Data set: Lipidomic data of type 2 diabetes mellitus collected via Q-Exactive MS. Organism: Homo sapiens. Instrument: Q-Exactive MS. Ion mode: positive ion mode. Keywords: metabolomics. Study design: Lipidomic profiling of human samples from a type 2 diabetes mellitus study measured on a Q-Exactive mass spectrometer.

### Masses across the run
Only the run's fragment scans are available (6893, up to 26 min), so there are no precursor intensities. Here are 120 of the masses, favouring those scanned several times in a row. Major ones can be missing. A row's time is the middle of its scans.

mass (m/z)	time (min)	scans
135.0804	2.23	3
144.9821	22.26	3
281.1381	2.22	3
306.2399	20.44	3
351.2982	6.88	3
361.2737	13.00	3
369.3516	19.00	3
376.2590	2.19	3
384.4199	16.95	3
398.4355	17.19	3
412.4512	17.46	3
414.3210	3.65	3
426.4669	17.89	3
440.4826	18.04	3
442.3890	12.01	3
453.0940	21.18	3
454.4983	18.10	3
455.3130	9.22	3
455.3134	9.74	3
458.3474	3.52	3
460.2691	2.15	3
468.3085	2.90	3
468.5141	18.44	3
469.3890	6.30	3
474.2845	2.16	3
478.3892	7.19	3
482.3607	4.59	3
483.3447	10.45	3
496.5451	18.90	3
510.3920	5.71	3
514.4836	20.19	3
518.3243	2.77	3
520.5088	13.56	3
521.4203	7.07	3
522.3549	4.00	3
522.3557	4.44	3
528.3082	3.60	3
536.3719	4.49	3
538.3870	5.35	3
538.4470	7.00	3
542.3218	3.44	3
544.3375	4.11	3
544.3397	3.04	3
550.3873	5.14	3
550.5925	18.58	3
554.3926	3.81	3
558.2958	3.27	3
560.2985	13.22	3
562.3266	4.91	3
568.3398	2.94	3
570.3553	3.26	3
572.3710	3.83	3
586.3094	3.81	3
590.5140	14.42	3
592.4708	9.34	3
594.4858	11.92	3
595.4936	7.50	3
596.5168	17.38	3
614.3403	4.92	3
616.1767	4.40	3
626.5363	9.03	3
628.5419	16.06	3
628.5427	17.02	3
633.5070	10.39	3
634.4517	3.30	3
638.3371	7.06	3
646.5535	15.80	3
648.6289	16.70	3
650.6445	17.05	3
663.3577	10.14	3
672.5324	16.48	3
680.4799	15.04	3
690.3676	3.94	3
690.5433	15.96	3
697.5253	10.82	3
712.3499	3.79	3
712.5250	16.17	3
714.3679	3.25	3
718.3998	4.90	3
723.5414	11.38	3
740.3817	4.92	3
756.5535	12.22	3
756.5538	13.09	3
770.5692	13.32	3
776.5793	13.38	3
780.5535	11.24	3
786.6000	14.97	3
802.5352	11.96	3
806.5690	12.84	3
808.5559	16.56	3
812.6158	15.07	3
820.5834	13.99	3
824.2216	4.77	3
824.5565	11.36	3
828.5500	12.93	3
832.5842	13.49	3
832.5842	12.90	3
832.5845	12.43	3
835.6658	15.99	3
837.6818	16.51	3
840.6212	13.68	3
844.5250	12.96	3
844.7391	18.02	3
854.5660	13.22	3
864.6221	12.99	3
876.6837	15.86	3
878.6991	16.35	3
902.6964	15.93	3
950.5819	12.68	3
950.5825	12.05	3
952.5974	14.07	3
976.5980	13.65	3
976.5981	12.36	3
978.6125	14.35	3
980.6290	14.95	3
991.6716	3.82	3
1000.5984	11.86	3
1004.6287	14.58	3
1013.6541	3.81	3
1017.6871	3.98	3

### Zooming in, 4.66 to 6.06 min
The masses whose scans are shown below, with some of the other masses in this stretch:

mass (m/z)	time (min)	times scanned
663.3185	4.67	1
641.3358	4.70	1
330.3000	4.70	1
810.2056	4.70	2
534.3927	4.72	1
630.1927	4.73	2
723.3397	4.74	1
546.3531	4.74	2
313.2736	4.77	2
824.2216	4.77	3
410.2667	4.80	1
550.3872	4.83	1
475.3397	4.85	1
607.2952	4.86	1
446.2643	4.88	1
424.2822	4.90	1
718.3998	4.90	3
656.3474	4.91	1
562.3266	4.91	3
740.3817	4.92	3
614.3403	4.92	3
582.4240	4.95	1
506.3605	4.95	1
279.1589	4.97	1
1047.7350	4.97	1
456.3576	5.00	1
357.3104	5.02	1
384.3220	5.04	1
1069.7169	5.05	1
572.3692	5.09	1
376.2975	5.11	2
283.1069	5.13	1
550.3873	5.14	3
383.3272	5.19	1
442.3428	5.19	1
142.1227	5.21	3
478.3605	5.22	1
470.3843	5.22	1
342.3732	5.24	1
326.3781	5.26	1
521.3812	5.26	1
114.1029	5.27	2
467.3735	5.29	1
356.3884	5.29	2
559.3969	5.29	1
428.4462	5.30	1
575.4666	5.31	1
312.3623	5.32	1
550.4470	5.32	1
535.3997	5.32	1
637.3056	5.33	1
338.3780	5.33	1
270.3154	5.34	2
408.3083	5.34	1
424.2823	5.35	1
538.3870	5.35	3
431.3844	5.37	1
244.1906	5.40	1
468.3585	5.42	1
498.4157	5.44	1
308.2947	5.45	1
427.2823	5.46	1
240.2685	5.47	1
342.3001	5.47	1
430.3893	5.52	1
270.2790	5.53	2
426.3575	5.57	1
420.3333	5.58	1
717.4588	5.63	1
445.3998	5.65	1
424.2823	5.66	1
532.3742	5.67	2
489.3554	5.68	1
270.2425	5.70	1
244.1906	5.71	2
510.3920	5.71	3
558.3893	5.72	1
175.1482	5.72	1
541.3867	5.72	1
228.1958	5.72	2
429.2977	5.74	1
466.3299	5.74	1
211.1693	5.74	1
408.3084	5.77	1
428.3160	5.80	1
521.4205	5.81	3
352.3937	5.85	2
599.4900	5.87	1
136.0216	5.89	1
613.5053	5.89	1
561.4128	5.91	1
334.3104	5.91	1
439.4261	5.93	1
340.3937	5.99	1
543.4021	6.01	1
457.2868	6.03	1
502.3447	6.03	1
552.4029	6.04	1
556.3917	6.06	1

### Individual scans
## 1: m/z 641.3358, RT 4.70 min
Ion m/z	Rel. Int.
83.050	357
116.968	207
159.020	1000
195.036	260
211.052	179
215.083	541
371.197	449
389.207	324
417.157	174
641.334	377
Ion C33H55O8P2+, likely [M+H]+ of C33H54O8P2; structure open.
Peak assignments: 83.050 C5H7O+; 159.020 C6H8O3P+; 211.052 C10H12O3P+; 215.083 C10H16O3P+; 641.334 C33H55O8P2+ precursor
Chance of each structure for C33H54O8P2 [M+H]+: CC(C)(C)c1ccc(OP(O)OCC(CO)(CO)COP(O)Oc2ccc(C(C)(C)C)cc2C(C)(C)C)c(C(C)(C)C)c1, p=49%; CC(C)(C)c1cccc(C(C)(C)C)c1OP(O)OCC(CO)(CO)COP(O)Oc1c(C(C)(C)C)cccc1C(C)(C)C, p=16%; something else, p=35%

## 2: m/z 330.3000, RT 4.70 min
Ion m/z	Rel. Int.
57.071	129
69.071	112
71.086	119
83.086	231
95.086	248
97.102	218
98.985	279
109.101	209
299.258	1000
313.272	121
Composition C19H40NO3+; not identified further.
Peak assignments: 57.071 C4H9+; 69.071 C5H9+; 71.086 C5H11+; 83.086 C6H11+; 95.086 C7H11+; 97.102 C7H13+; 109.101 C8H13+; 299.258 C18H35O3+ loss of CH5N

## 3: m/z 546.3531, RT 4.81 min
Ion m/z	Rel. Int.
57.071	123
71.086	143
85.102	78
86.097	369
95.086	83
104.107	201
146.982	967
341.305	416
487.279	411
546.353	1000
Composition C26H54NNaO7P+; not identified further. Class: Glycerophospholipids.
Peak assignments: 57.071 C4H9+; 71.086 C5H11+; 85.102 C6H13+; 86.097 C5H12N+; 95.086 C7H11+; 104.107 C5H14NO+; 146.982 C2H5NaO4P+; 341.305 C21H41O3+; 487.279 C23H45NaO7P+ loss of C3H9N; 546.353 C26H54NNaO7P+ precursor

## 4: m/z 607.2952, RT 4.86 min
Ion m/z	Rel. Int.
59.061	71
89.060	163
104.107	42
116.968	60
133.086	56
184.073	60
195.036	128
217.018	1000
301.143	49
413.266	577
Small ions: 89.060 C4H9O2+, 59.061 C2H7N2+. Commonly read as 89.060 (polyethylene glycol unit), though other structures fit. No confident formula. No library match.

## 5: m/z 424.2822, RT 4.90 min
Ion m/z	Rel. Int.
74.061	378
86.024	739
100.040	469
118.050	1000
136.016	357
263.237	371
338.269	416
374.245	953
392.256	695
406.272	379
Ion C20H43NO6P+; neutral C20H42NO6P, RDBE 1; structure open.
Peak assignments: 74.061 C3H8NO+; 86.024 C3H4NO2+; 100.040 C4H6NO2+; 118.050 C4H8NO3+; 136.016 C3H7NO3P+; 338.269 C20H36NO3+; 374.245 C19H37NO4P+; 406.272 C20H41NO5P+ loss of H2O

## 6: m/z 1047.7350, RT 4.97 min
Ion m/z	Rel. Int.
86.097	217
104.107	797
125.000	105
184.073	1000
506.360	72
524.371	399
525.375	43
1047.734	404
Composition C52H109N2O14P2+; not identified further. Class: Glycerophospholipids.
Peak assignments: 86.097 C5H12N+; 104.107 C5H14NO+; 125.000 C2H6O4P+; 184.073 C5H15NO4P+; 506.360 C26H53NO6P+; 1047.734 C52H109N2O14P2+ precursor

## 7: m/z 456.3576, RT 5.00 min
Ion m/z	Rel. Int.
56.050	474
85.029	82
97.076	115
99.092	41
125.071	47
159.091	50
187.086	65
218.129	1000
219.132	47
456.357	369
Small ions: 97.076 C5H9N2+, 85.029 C4H5O2+. No confident formula. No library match.

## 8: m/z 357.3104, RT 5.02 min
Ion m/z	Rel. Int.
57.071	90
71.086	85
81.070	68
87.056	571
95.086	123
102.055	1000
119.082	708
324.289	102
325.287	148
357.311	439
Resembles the [M+H]+ spectrum of a known compound (CCCCCCCCCCCCCCCC(=O)NCCCCC(=O)O, m/z 356.3159); the precursor differs by +N -CH. (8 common, 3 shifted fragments) Formula C20H40N2O3, [M+H]+. The formula is firmer than the structure.
Peak assignments: 57.071 C4H9+; 71.086 C5H11+; 81.070 C6H9+; 87.056 C3H7N2O+; 95.086 C7H11+; 102.055 C4H8NO2+; 119.082 C4H11N2O2+; 357.311 C20H41N2O3+ precursor

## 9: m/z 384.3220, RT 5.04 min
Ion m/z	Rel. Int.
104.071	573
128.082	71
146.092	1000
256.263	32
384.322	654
Ion C21H42N3O3+, likely [M+H]+ of C21H41N3O3; structure open. Class: Carboxylic acids and derivatives.
Peak assignments: 104.071 C4H10NO2+; 128.082 C5H10N3O+; 146.092 C5H12N3O2+; 384.322 C21H42N3O3+ precursor
Chance of each structure for C21H41N3O3 [M+H]+: CCCCCCCCCCCCCCCC(=O)NC(=N)N(C)CC(=O)OC (in silico), p=15%; something else, p=85%

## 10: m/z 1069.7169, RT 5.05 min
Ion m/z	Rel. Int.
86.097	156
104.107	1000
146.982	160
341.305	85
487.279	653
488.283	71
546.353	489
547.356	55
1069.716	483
Composition C52H108N2NaO14P2+; not identified further. Class: Glycerophospholipids.
Peak assignments: 86.097 C5H12N+; 104.107 C5H14NO+; 146.982 C2H5NaO4P+; 1069.716 C52H108N2NaO14P2+ precursor

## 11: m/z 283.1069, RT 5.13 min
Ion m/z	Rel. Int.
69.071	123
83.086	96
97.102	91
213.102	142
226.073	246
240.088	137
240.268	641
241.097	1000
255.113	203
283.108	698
Losses from the precursor: CO to 255.113, C2H2O to 241.097. Small ions: 97.102 C7H13+, 83.086 C6H11+, 69.071 C5H9+. No confident formula. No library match.

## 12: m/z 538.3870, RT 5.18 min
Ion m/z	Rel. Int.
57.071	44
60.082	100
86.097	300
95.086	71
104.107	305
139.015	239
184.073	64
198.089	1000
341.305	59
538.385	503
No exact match. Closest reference: LPC 18:0 or its isomer PC O-18:0 ([M]+ 524.3711), shifted by +14.0157 (+CH2). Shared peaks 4, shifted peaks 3. That gives C27H57NO7P+. Most simply one more CH2 (methylated form or homolog), position undetermined. The link is tentative.
Peak assignments: 60.082 C3H10N+; 86.097 C5H12N+; 104.107 C5H14NO+; 139.015 C3H8O4P+; 184.073 C5H15NO4P+; 198.089 C6H17NO4P+; 538.385 C27H57NO7P+ precursor

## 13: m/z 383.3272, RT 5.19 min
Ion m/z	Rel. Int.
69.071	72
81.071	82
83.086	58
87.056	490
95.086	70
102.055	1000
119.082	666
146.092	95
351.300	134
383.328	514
Ion C22H43N2O3+, likely [M+H]+ of C22H42N2O3; structure open.
Peak assignments: 69.071 C5H9+; 81.071 C6H9+; 83.086 C6H11+; 87.056 C3H7N2O+; 95.086 C7H11+; 102.055 C4H8NO2+; 119.082 C4H11N2O2+; 351.300 C21H39N2O2+ loss of CH4O; 383.328 C22H43N2O3+ precursor

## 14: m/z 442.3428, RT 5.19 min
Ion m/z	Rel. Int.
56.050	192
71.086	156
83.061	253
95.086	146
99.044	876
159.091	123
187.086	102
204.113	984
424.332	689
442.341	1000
Small ions: 99.044 C5H7O2+, 95.086 C7H11+, 83.061 C4H7N2+, 71.086 C5H11+. No confident formula. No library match.

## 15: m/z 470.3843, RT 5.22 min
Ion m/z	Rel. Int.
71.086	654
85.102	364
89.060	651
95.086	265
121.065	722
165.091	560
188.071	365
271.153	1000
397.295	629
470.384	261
Ion C27H52NO5+, likely [M+NH4]+ of C27H48O5; structure open. A better scan would help confirm this.
Peak assignments: 71.086 C5H11+; 85.102 C6H13+; 95.086 C7H11+; 121.065 C8H9O+; 165.091 C10H13O2+; 397.295 C23H41O5+ loss of C4H11N; 470.384 C27H52NO5+ precursor

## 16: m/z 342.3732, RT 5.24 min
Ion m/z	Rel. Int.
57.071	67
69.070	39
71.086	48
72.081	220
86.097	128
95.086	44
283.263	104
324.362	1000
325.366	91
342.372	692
Ion C22H48NO+, likely [M+H]+ of C22H47NO; structure open.
Peak assignments: 57.071 C4H9+; 71.086 C5H11+; 72.081 C4H10N+; 86.097 C5H12N+; 95.086 C7H11+; 324.362 C22H46N+ loss of H2O; 342.372 C22H48NO+ precursor

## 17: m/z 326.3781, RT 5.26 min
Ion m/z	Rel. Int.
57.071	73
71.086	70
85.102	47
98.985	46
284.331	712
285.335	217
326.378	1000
Composition C22H48N+; not identified further.

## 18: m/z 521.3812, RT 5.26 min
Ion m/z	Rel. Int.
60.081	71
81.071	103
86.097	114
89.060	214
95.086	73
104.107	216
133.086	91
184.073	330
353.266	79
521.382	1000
Small ions: 104.107 C5H14NO+, 95.086 C7H11+, 89.060 C4H9O2+, 86.097 C5H12N+, 81.071 C6H9+, 60.081 C3H10N+. Commonly read as 104.107 (choline), 89.060 (polyethylene glycol unit), though other structures fit. No confident formula. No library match.

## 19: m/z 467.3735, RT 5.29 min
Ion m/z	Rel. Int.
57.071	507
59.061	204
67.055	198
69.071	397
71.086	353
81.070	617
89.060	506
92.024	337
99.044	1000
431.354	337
Composition C28H51O5+; not identified further. A better scan would help confirm this.
Peak assignments: 57.071 C4H9+; 67.055 C5H7+; 69.071 C5H9+; 71.086 C5H11+; 81.070 C6H9+; 99.044 C5H7O2+; 431.354 C28H47O3+ loss of 2 H2O

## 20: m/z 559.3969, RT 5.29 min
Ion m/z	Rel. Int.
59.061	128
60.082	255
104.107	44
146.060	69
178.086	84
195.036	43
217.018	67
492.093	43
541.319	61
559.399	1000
Small ions: 104.107 C5H14NO+, 59.061 C2H7N2+. Commonly read as 104.107 (choline), though other structures fit. No confident formula. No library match.

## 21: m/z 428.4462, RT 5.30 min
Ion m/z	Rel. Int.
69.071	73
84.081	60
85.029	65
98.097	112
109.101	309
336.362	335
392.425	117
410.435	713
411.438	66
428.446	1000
Ion C27H58NO2+, likely [M+H]+ of C27H57NO2; structure open.

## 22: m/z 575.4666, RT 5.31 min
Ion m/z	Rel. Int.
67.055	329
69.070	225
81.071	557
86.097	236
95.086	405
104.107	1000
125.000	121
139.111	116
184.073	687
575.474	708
Small ions: 104.107 C5H14NO+, 95.086 C7H11+, 86.097 C5H12N+, 81.071 C6H9+, 69.070 C5H9+, 67.055 C5H7+. Commonly read as 104.107 (choline), though other structures fit. No confident formula. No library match.

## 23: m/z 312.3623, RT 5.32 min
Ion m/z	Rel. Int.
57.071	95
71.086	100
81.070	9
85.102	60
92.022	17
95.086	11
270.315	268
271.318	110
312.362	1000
Composition C21H46N+; not identified further.

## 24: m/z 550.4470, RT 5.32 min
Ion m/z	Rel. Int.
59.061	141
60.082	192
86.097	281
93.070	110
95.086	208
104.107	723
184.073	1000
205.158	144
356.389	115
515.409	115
Small ions: 104.107 C5H14NO+, 95.086 C7H11+, 93.070 C7H9+, 86.097 C5H12N+, 59.061 C2H7N2+. Commonly read as 104.107 (choline), though other structures fit. No confident formula. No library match.

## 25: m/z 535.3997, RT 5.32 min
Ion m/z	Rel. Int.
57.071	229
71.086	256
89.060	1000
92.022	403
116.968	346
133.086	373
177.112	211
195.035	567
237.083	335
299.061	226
Tentative composition C32H55O6+.
Peak assignments: 57.071 C4H9+; 71.086 C5H11+

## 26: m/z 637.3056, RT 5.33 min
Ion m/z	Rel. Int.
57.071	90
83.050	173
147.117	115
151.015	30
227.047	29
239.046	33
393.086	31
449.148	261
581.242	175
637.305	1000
Ion C33H51O8P2+, likely [M+H]+ of C33H50O8P2; structure open.
Peak assignments: 57.071 C4H9+; 83.050 C5H7O+; 147.117 C11H15+; 151.015 C4H8O4P+; 227.047 C10H12O4P+; 581.242 C29H43O8P2+ loss of C4H8; 637.305 C33H51O8P2+ precursor
Chance of each structure for C33H50O8P2 [M+H]+: CC(C)(C)c1ccc(OP2(=O)OCC3(CO2)COP(=O)(Oc2ccc(C(C)(C)C)cc2C(C)(C)C)OC3)c(C(C)(C)C)c1, p=43%; something else, p=57%

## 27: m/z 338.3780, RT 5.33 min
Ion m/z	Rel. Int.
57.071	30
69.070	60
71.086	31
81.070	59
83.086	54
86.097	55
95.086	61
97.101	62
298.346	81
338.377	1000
Composition C23H48N+; not identified further.
Peak assignments: 57.071 C4H9+; 69.070 C5H9+; 71.086 C5H11+; 81.070 C6H9+; 83.086 C6H11+; 86.097 C5H12N+; 95.086 C7H11+; 97.101 C7H13+; 338.377 C23H48N+ precursor

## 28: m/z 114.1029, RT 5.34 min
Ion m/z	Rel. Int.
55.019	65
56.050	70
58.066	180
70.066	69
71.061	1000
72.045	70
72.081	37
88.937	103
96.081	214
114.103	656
Ion C5H12N3+, likely [M+H]+ of C5H11N3; structure open.
Peak assignments: 56.050 C3H6N+ loss of C2H6N2; 58.066 C3H8N+ loss of C2H4N2; 70.066 C4H8N+ loss of CH4N2; 71.061 C3H7N2+ loss of C2H5N; 114.103 C5H12N3+ precursor

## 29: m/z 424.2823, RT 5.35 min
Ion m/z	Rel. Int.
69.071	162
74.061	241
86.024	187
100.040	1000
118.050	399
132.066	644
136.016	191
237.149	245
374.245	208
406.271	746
Formula candidates: C20H43NO6P+ 0.87; C25H39NNaO3+ 0.08. The first would be C20H42NO6P as [M+H]+. Assuming C20H43NO6P+: fragment formulas: 406.271 C20H41NO5P+, 136.016 C3H7NO3P+, 132.066 C5H10NO3+, 118.050 C4H8NO3+, 100.040 C4H6NO2+, 86.024 C3H4NO2+, 74.061 C3H8NO+, 69.071 C5H9+. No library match.

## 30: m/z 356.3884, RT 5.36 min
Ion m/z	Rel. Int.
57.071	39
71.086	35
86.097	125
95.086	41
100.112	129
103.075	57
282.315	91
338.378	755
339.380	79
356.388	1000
Ion C23H50NO+, likely [M+H]+ of C23H49NO; structure open.

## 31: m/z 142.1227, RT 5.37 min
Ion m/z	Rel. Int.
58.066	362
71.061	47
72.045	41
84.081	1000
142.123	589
Ion C8H16NO+, likely [M+H]+ of C8H15NO; structure open.
Peak assignments: 58.066 C3H8N+ loss of C5H8O; 72.045 C3H6NO+ loss of C5H10; 84.081 C5H10N+ loss of C3H6O; 142.123 C8H16NO+ precursor

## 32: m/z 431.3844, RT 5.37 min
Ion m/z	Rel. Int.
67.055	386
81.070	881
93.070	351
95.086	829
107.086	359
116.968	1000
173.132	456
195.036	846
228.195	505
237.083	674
Small ions: 173.132 C13H17+, 107.086 C8H11+, 95.086 C7H11+, 93.070 C7H9+, 81.070 C6H9+, 67.055 C5H7+. No confident formula. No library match.

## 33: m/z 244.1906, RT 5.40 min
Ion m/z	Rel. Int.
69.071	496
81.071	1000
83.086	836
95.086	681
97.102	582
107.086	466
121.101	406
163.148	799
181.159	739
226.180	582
Ion C13H26NO3+, likely [M+H]+ of C13H25NO3; structure open. Class: Fatty Acyls.
Peak assignments: 69.071 C5H9+ loss of C8H17NO3; 81.071 C6H9+ loss of C7H17NO3; 83.086 C6H11+ loss of C7H15NO3; 95.086 C7H11+ loss of C6H15NO3; 97.102 C7H13+ loss of C6H13NO3; 107.086 C8H11+; 121.101 C9H13+; 163.148 C12H19+; 181.159 C12H21O+ loss of CH5NO2
Chance of each structure for C13H25NO3 [M+H]+: 13-amino-13-oxotridecanoic acid, NC(=O)CCCCCCCCCCCC(=O)O (in silico), p=13%; something else, p=87%

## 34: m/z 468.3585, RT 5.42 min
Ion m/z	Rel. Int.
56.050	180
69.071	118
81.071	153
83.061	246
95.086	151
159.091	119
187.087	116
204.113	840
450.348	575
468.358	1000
Ion C29H46N3O2+, likely [M+H]+ of C29H45N3O2; structure open. Class: Azoles.
Peak assignments: 56.050 C3H6N+; 69.071 C5H9+; 81.071 C6H9+; 83.061 C4H7N2+; 95.086 C7H11+; 159.091 C10H11N2+; 187.087 C11H11N2O+; 204.113 C11H14N3O+; 450.348 C29H44N3O+ loss of H2O; 468.358 C29H46N3O2+ precursor

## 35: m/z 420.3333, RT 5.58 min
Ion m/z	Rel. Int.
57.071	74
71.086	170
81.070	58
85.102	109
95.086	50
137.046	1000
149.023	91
Small ions: 85.102 C6H13+, 81.070 C6H9+, 71.086 C5H11+. No confident formula. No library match.

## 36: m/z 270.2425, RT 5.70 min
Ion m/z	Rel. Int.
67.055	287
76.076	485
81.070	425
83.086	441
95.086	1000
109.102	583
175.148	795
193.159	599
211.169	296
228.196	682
Composition C16H32NO2+; not identified further.
Peak assignments: 67.055 C5H7+; 76.076 C3H10NO+ loss of C13H22O; 81.070 C6H9+ loss of C10H23NO2; 83.086 C6H11+ loss of C10H21NO2; 95.086 C7H11+ loss of C9H21NO2; 109.102 C8H13+ loss of C8H19NO2; 175.148 C13H19+; 193.159 C13H21O+; 228.196 C13H26NO2+ loss of C3H6

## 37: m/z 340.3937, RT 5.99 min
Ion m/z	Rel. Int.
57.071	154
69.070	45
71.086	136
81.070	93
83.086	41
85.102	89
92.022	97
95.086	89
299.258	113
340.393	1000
Tentative composition C23H50N+. A better scan would help confirm this.

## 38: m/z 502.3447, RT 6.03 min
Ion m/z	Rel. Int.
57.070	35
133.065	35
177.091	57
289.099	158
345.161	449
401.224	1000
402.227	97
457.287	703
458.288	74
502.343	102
Formula candidates: C30H49NO3P+ 0.22. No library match.

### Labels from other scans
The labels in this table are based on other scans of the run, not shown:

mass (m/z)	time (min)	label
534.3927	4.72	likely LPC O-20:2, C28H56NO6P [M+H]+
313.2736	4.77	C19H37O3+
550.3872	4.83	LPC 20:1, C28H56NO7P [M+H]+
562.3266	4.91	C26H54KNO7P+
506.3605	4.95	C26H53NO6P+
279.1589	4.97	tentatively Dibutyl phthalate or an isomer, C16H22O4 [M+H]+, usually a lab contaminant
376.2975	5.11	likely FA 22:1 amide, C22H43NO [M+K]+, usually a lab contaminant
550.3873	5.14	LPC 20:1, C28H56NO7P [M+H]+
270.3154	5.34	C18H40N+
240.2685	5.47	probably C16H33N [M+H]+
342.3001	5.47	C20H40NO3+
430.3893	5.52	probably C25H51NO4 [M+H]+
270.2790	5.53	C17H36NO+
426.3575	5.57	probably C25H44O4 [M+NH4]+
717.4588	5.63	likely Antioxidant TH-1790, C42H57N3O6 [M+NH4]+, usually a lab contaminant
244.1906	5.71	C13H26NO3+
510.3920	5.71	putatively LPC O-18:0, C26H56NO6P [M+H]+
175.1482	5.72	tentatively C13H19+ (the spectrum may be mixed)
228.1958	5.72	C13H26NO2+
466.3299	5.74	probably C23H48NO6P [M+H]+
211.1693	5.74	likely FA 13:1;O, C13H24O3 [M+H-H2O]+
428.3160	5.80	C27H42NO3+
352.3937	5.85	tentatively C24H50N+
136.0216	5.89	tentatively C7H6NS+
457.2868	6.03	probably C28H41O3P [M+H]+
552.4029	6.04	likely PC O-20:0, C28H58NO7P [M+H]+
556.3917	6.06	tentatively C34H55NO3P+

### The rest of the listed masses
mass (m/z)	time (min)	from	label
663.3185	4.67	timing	probably [M+Na]+ of the molecule that gives 641.3358 (C33H54O8P2)
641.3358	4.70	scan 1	probably C33H54O8P2 [M+H]+
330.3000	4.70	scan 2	C19H40NO3+
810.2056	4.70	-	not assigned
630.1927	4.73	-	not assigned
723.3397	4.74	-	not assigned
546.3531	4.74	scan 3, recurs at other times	C26H54NNaO7P+ (perhaps background, or a peak's tail)
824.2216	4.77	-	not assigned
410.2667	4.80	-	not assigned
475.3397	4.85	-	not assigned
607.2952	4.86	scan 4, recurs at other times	not assigned (perhaps background, or a peak's tail)
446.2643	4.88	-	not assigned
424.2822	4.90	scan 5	C20H43NO6P+
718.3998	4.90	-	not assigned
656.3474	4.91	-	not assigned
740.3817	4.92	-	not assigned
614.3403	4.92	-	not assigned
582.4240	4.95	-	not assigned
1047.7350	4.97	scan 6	C52H109N2O14P2+
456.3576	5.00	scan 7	not assigned
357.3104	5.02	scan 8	probably C20H40N2O3 [M+H]+
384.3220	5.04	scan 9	probably C21H41N3O3 [M+H]+
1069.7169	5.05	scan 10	C52H108N2NaO14P2+
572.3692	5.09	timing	probably [M+Na]+ of the molecule that gives 550.3873 (LPC 20:1)
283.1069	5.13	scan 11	not assigned
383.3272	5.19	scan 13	probably C22H42N2O3 [M+H]+
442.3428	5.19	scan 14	not assigned
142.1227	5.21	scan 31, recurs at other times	probably C8H15NO [M+H]+ (perhaps background, or a peak's tail)
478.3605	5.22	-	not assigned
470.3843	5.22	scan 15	probably C27H48O5 [M+NH4]+
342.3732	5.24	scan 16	probably C22H47NO [M+H]+
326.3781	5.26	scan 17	probably C22H48N+
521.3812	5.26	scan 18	not assigned
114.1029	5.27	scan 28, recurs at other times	probably C5H11N3 [M+H]+ (perhaps background, or a peak's tail)
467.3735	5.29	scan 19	probably C28H51O5+
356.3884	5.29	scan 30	probably C23H49NO [M+H]+
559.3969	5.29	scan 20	not assigned
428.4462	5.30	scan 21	probably C27H57NO2 [M+H]+
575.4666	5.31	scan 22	not assigned
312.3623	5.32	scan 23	probably C21H46N+
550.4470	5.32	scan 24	not assigned
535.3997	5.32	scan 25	tentatively C32H55O6+
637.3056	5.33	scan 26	probably C33H50O8P2 [M+H]+
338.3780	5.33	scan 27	C23H48N+
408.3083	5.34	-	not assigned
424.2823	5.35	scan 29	not assigned
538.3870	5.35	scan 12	C27H57NO7P+
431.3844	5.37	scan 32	not assigned
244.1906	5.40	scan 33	probably C13H25NO3 [M+H]+
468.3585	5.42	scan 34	probably C29H45N3O2 [M+H]+
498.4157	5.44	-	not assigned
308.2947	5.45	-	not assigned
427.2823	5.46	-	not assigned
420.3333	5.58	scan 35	not assigned
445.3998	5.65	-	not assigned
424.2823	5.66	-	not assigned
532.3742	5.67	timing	probably [M+Na]+ of the molecule that gives 510.3920 (putatively LPC O-18:0)
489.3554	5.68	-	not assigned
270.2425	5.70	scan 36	C16H32NO2+
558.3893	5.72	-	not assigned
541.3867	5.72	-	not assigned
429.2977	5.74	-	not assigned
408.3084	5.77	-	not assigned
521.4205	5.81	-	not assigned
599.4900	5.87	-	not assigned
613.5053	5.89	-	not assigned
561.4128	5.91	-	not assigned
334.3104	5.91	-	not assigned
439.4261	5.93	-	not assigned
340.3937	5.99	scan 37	tentatively C23H50N+
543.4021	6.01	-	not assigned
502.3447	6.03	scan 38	not assigned

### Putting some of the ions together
- At 4.70 min, 2 masses probably come from one molecule, C33H54O8P2: 641.3358 [M+H]+ and 663.3185 [M+Na]+.
- At 5.14 min, 2 masses probably come from one molecule, LPC 20:1 (C28H56NO7P): 550.3873 [M+H]+ and 572.3692 [M+Na]+.
- At 5.71 min, 2 masses probably come from one molecule, putatively LPC O-18:0 (C26H56NO6P): 510.3920 [M+H]+ and 532.3742 [M+Na]+.